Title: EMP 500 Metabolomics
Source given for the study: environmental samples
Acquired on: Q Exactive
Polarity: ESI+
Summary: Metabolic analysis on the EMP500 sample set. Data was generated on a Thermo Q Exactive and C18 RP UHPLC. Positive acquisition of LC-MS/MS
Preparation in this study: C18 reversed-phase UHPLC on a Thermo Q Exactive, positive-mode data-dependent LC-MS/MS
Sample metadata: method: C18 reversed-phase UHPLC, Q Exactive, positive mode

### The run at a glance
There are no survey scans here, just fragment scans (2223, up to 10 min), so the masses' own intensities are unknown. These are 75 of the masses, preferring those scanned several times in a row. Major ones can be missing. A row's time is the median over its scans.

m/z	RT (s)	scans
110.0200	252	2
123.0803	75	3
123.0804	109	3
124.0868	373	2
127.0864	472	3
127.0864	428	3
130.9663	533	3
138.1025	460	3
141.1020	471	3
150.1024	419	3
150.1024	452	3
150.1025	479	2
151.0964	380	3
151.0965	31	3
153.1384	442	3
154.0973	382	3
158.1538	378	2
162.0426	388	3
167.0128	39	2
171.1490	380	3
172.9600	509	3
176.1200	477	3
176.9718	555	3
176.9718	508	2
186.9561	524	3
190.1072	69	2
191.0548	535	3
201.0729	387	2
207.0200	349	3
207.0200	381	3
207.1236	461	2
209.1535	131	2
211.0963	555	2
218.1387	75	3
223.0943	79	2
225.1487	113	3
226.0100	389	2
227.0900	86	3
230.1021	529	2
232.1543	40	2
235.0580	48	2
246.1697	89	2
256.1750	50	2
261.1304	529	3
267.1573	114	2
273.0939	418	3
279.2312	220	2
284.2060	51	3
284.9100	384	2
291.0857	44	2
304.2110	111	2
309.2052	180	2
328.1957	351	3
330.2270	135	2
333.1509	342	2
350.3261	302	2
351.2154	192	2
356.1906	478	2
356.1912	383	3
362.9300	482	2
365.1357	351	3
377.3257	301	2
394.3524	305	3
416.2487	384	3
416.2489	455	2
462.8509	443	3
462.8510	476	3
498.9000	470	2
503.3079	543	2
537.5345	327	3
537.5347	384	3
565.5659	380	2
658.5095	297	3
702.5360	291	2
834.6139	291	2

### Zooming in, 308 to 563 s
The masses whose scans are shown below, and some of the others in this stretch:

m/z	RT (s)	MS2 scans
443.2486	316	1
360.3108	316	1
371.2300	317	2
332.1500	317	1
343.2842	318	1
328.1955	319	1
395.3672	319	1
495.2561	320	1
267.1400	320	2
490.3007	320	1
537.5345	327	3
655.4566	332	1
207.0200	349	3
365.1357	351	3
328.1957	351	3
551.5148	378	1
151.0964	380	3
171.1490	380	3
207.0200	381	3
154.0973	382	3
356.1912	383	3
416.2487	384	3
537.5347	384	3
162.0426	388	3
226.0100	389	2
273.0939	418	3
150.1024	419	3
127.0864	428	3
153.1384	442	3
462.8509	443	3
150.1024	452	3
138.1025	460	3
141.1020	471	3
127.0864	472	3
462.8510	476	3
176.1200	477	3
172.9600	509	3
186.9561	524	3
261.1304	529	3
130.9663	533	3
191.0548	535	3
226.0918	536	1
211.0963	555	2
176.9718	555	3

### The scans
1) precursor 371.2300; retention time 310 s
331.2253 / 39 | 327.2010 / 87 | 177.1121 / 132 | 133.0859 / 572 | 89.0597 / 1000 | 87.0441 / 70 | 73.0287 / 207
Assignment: [M+H]+ of C16H34O9; probably Octaethylene glycol, OCCOCCOCCOCCOCCOCCOCCOCCO or a near isomer.
Assigned peaks:
- 73.0287 = C3H5O2+
- 87.0441 = C4H7O2+
- 89.0597 = C4H9O2+
- 133.0859 = C6H13O3+
- 177.1121 = C8H17O4+
- 327.2010 = C14H31O8+
Chance of each structure for C16H34O9 [M+H]+:
- Octaethylene glycol, OCCOCCOCCOCCOCCOCCOCCOCCO 46%
- none of these 54%

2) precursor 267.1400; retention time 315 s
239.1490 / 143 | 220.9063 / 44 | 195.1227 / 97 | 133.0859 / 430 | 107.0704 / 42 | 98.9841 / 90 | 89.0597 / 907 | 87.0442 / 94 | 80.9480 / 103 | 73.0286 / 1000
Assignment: Low-mass fragments fit 89.0597 C4H9O2+, 87.0442 C4H7O2+, 73.0286 C3H5O2+. Possible markers: 89.0597 (polyethylene glycol unit). Formula: undetermined. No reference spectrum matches.

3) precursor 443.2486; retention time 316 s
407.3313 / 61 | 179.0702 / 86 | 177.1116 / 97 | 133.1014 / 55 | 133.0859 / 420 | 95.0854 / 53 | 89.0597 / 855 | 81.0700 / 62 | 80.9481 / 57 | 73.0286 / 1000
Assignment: C19H39O11+; most likely C19H38O11 as [M+H]+. No structure assigned.
Assigned peaks:
- 73.0286 = C3H5O2+
- 81.0700 = C6H9+
- 89.0597 = C4H9O2+
- 95.0854 = C7H11+
- 133.0859 = C6H13O3+
- 133.1014 = C10H13+
- 177.1116 = C8H17O4+
- 179.0702 = C10H11O3+
Chance of each structure for C19H38O11 [M+H]+:
- O=COCCOCCOCCOCCOCCOCCOCCOCCOCCO (in silico) 17%
- O=C(O)CCOCCOCCOCCOCCOCCOCCOCCOCCO 5%
- none of these 78%

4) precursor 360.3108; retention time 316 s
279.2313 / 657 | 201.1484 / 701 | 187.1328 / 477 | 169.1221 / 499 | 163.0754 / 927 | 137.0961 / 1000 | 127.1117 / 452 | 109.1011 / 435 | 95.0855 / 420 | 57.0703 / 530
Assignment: C20H42NO4+; most likely C20H38O4 as [M+NH4]+. No structure assigned.
Assigned peaks:
- 57.0703 = C4H9+
- 95.0855 = C7H11+
- 109.1011 = C8H13+
- 127.1117 = C8H15O+
- 137.0961 = C9H13O+
- 169.1221 = C10H17O2+
- 187.1328 = C10H19O3+
- 201.1484 = C11H21O3+
- 279.2313 = C18H31O2+

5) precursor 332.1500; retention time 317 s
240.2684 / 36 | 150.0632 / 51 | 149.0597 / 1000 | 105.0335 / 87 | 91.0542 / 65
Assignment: [M+NH4]+ of C18H18O5; probably Diethylene glycol dibenzoate, O=C(OCCOCCOC(=O)c1ccccc1)c1ccccc1 or a near isomer.
Assigned peaks:
- 91.0542 = C7H7+
- 105.0335 = C7H5O+
- 149.0597 = C9H9O2+
Chance of each structure for C18H18O5 [M+NH4]+:
- Diethylene glycol dibenzoate, O=C(OCCOCCOC(=O)c1ccccc1)c1ccccc1 49%
- none of these 51%

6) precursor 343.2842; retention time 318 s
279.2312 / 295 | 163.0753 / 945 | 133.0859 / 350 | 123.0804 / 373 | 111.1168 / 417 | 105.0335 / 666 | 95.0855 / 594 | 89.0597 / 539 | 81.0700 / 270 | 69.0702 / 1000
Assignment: Comes out with scan 4, and together they fit one molecule, C20H38O4, as [M+NH4]+ there and [M+H]+ here. The ion is then C20H39O4+.
Assigned peaks:
- 69.0702 = C5H9+
- 81.0700 = C6H9+
- 95.0855 = C7H11+
- 105.0335 = C7H5O+
- 111.1168 = C8H15+
- 123.0804 = C8H11O+
- 279.2312 = C18H31O2+

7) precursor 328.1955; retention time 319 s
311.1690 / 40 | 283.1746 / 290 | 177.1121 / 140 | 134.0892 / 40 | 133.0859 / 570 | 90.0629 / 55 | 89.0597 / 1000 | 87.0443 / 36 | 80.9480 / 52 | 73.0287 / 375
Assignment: Likely O=COCCOCCOCCOCCOCCOCCO (C13H26O8, [M+NH4]+).
Assigned peaks:
- 73.0287 = C3H5O2+
- 89.0597 = C4H9O2+ from *CCOCCO
- 133.0859 = C6H13O3+ from *CCOCCOCCO
- 177.1121 = C8H17O4+ from *CCOCCOCCOCCO
- 283.1746 = C12H27O7+
- 311.1690 = C13H27O8+
Chance of each structure for C13H26O8 [M+NH4]+:
- O=COCCOCCOCCOCCOCCOCCO 75%
- none of these 25%

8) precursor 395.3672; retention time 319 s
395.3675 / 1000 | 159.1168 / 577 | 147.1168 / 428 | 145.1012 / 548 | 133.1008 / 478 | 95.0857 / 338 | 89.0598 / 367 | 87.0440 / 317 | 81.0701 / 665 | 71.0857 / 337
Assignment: C29H47+; most likely C29H50O2 as [M+H-2H2O]+. No structure assigned.
Assigned peaks:
- 71.0857 = C5H11+
- 81.0701 = C6H9+
- 95.0857 = C7H11+
- 133.1008 = C10H13+
- 145.1012 = C11H13+
- 147.1168 = C11H15+
- 159.1168 = C12H15+
- 395.3675 = C29H47+ precursor

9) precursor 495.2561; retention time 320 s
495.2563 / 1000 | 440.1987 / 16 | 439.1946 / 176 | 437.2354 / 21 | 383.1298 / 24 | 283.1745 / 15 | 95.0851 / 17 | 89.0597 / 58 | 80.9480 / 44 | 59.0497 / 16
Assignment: C24H40NaO9+; most likely C24H40O9 as [M+Na]+. No structure assigned. This ion alone may not settle the call.
Assigned peaks:
- 59.0497 = C3H7O+
- 89.0597 = C4H9O2+
- 95.0851 = C7H11+
- 283.1745 = C12H27O7+
- 383.1298 = C16H24NaO9+
- 439.1946 = C20H32NaO9+
- 495.2563 = C24H40NaO9+ precursor

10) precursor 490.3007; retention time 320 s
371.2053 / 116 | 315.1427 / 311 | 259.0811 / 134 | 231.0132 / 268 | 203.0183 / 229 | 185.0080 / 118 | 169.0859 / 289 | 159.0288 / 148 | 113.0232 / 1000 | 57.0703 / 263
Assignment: Comes out with scan 9, and together they fit one molecule, C24H40O9, as [M+Na]+ there and [M+NH4]+ here. The ion is then C24H44NO9+.
Assigned peaks:
- 57.0703 = C4H9+
- 113.0232 = C5H5O3+
- 159.0288 = C6H7O5+
- 169.0859 = C9H13O3+
- 185.0080 = C7H5O6+
- 203.0183 = C7H7O7+
- 231.0132 = C8H7O8+
- 259.0811 = C11H15O7+
- 315.1427 = C15H23O7+
- 371.2053 = C19H31O7+

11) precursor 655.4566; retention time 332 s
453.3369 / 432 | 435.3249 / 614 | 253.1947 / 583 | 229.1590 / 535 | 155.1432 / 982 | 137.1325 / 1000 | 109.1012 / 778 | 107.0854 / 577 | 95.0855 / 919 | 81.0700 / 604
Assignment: Best ion formula, uncertain: C40H63O7+.
Assigned peaks:
- 81.0700 = C6H9+
- 95.0855 = C7H11+
- 107.0854 = C8H11+
- 109.1012 = C8H13+
- 137.1325 = C10H17+
- 155.1432 = C10H19O+
- 229.1590 = C16H21O+
- 253.1947 = C19H25+
- 435.3249 = C30H43O2+
- 453.3369 = C30H45O3+

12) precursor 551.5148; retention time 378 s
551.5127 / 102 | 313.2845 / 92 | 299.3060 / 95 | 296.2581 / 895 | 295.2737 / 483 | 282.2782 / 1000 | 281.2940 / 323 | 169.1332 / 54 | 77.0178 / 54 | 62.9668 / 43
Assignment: Best ion formula, uncertain: C34H67N2O3+.
Assigned peaks:
- 169.1332 = C9H17N2O+
- 281.2940 = C18H37N2+
- 282.2782 = C18H36NO+
- 295.2737 = C18H35N2O+
- 296.2581 = C18H34NO2+
- 299.3060 = C18H39N2O+
- 313.2845 = C18H37N2O2+
- 551.5127 = C34H67N2O3+ precursor

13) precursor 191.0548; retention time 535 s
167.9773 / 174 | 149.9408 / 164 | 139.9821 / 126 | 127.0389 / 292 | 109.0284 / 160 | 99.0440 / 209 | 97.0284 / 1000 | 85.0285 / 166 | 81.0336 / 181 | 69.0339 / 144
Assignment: Ion formula C7H11O6+; adduct and structure open.
Assigned peaks:
- 69.0339 = C4H5O+
- 81.0336 = C5H5O+
- 85.0285 = C4H5O2+
- 97.0284 = C5H5O2+
- 99.0440 = C5H7O2+
- 109.0284 = C6H5O2+
- 127.0389 = C6H7O3+

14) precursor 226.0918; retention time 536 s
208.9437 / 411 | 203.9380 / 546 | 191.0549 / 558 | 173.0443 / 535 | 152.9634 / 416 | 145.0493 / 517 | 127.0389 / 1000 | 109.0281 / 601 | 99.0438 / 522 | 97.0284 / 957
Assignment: C7H16NO7+; most likely C7H12O7 as [M+NH4]+. No structure assigned.
Assigned peaks:
- 97.0284 = C5H5O2+
- 99.0438 = C5H7O2+
- 109.0281 = C6H5O2+
- 127.0389 = C6H7O3+
- 145.0493 = C6H9O4+
- 173.0443 = C7H9O5+
- 191.0549 = C7H11O6+
Chance of each structure for C7H12O7 [M+NH4]+:
- [(2R,3R,4S,5R)-2,3,4,5-tetrahydroxy-6-oxohexyl] formate, O=COCC(O)C(O)C(O)C(O)C=O 16%
- (2,3,4,5,6-pentahydroxycyclohexyl) formate, O=COC1C(O)C(O)C(O)C(O)C1O 10%
- none of these 74%

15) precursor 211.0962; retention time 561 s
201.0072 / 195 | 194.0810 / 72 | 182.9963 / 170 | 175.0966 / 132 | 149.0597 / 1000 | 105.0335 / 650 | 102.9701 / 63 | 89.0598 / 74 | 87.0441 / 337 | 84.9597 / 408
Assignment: C11H15O4+; most likely C11H14O4 as [M+H]+. No structure assigned.
Assigned peaks:
- 87.0441 = C4H7O2+
- 89.0598 = C4H9O2+
- 105.0335 = C7H5O+
- 149.0597 = C9H9O2+
Chance of each structure for C11H14O4 [M+H]+:
- 2-(2-Hydroxyethoxy)ethyl benzoate, O=C(OCCOCCO)c1ccccc1 60%
- none of these 40%

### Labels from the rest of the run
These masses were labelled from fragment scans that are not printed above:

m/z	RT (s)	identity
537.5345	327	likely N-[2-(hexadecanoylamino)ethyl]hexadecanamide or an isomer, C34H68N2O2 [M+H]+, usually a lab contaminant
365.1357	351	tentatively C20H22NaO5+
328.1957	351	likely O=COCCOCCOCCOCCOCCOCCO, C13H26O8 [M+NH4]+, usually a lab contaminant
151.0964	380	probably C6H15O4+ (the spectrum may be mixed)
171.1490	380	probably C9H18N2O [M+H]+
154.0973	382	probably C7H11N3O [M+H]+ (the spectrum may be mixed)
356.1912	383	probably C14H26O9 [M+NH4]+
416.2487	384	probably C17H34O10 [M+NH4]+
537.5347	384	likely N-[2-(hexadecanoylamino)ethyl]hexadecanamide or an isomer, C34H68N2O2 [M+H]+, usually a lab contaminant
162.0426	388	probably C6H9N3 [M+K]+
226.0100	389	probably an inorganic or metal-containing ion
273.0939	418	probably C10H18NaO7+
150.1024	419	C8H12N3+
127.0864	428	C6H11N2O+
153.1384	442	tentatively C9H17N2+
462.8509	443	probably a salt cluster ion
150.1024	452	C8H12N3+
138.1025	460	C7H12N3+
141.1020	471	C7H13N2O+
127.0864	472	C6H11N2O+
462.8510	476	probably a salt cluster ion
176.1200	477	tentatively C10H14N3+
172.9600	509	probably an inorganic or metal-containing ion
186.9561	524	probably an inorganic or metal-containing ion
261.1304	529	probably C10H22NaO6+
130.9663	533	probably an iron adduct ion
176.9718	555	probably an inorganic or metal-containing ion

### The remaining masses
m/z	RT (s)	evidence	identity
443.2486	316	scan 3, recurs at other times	probably C19H38O11 [M+H]+ (perhaps background, or a peak's tail)
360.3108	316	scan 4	probably C20H38O4 [M+NH4]+
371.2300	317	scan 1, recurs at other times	likely Octaethylene glycol or an isomer, C16H34O9 [M+H]+, usually a lab contaminant (perhaps background, or a peak's tail)
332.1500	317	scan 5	likely Diethylene glycol dibenzoate or an isomer, C18H18O5 [M+NH4]+, usually a lab contaminant
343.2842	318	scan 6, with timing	probably [M+H]+ of the molecule that gives 360.3108 (C20H38O4)
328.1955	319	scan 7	likely O=COCCOCCOCCOCCOCCOCCO, C13H26O8 [M+NH4]+, usually a lab contaminant
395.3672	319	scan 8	probably C29H50O2 [M+H-2H2O]+
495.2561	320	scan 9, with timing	probably [M+Na]+ of the molecule that gives 490.3007 (C24H40O9)
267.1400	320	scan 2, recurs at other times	unlabelled (perhaps background, or a peak's tail)
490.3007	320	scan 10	probably C24H40O9 [M+NH4]+
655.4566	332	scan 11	tentatively C40H63O7+
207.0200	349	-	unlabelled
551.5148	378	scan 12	tentatively C34H67N2O3+
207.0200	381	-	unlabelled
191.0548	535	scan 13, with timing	probably [M+H-H2O]+ of the molecule that gives 226.0918 (C7H12O7)
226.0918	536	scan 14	probably C7H12O7 [M+NH4]+
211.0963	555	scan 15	probably C11H14O4 [M+H]+

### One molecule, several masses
- At 316 s, 2 masses probably come from one molecule, C20H38O4: 360.3108 [M+NH4]+ and 343.2842 [M+H]+.
- At 320 s, 2 masses probably come from one molecule, C24H40O9: 490.3007 [M+NH4]+ and 495.2561 [M+Na]+.
- At 536 s, 2 masses probably come from one molecule, C7H12O7: 226.0918 [M+NH4]+ and 191.0548 [M+H-H2O]+.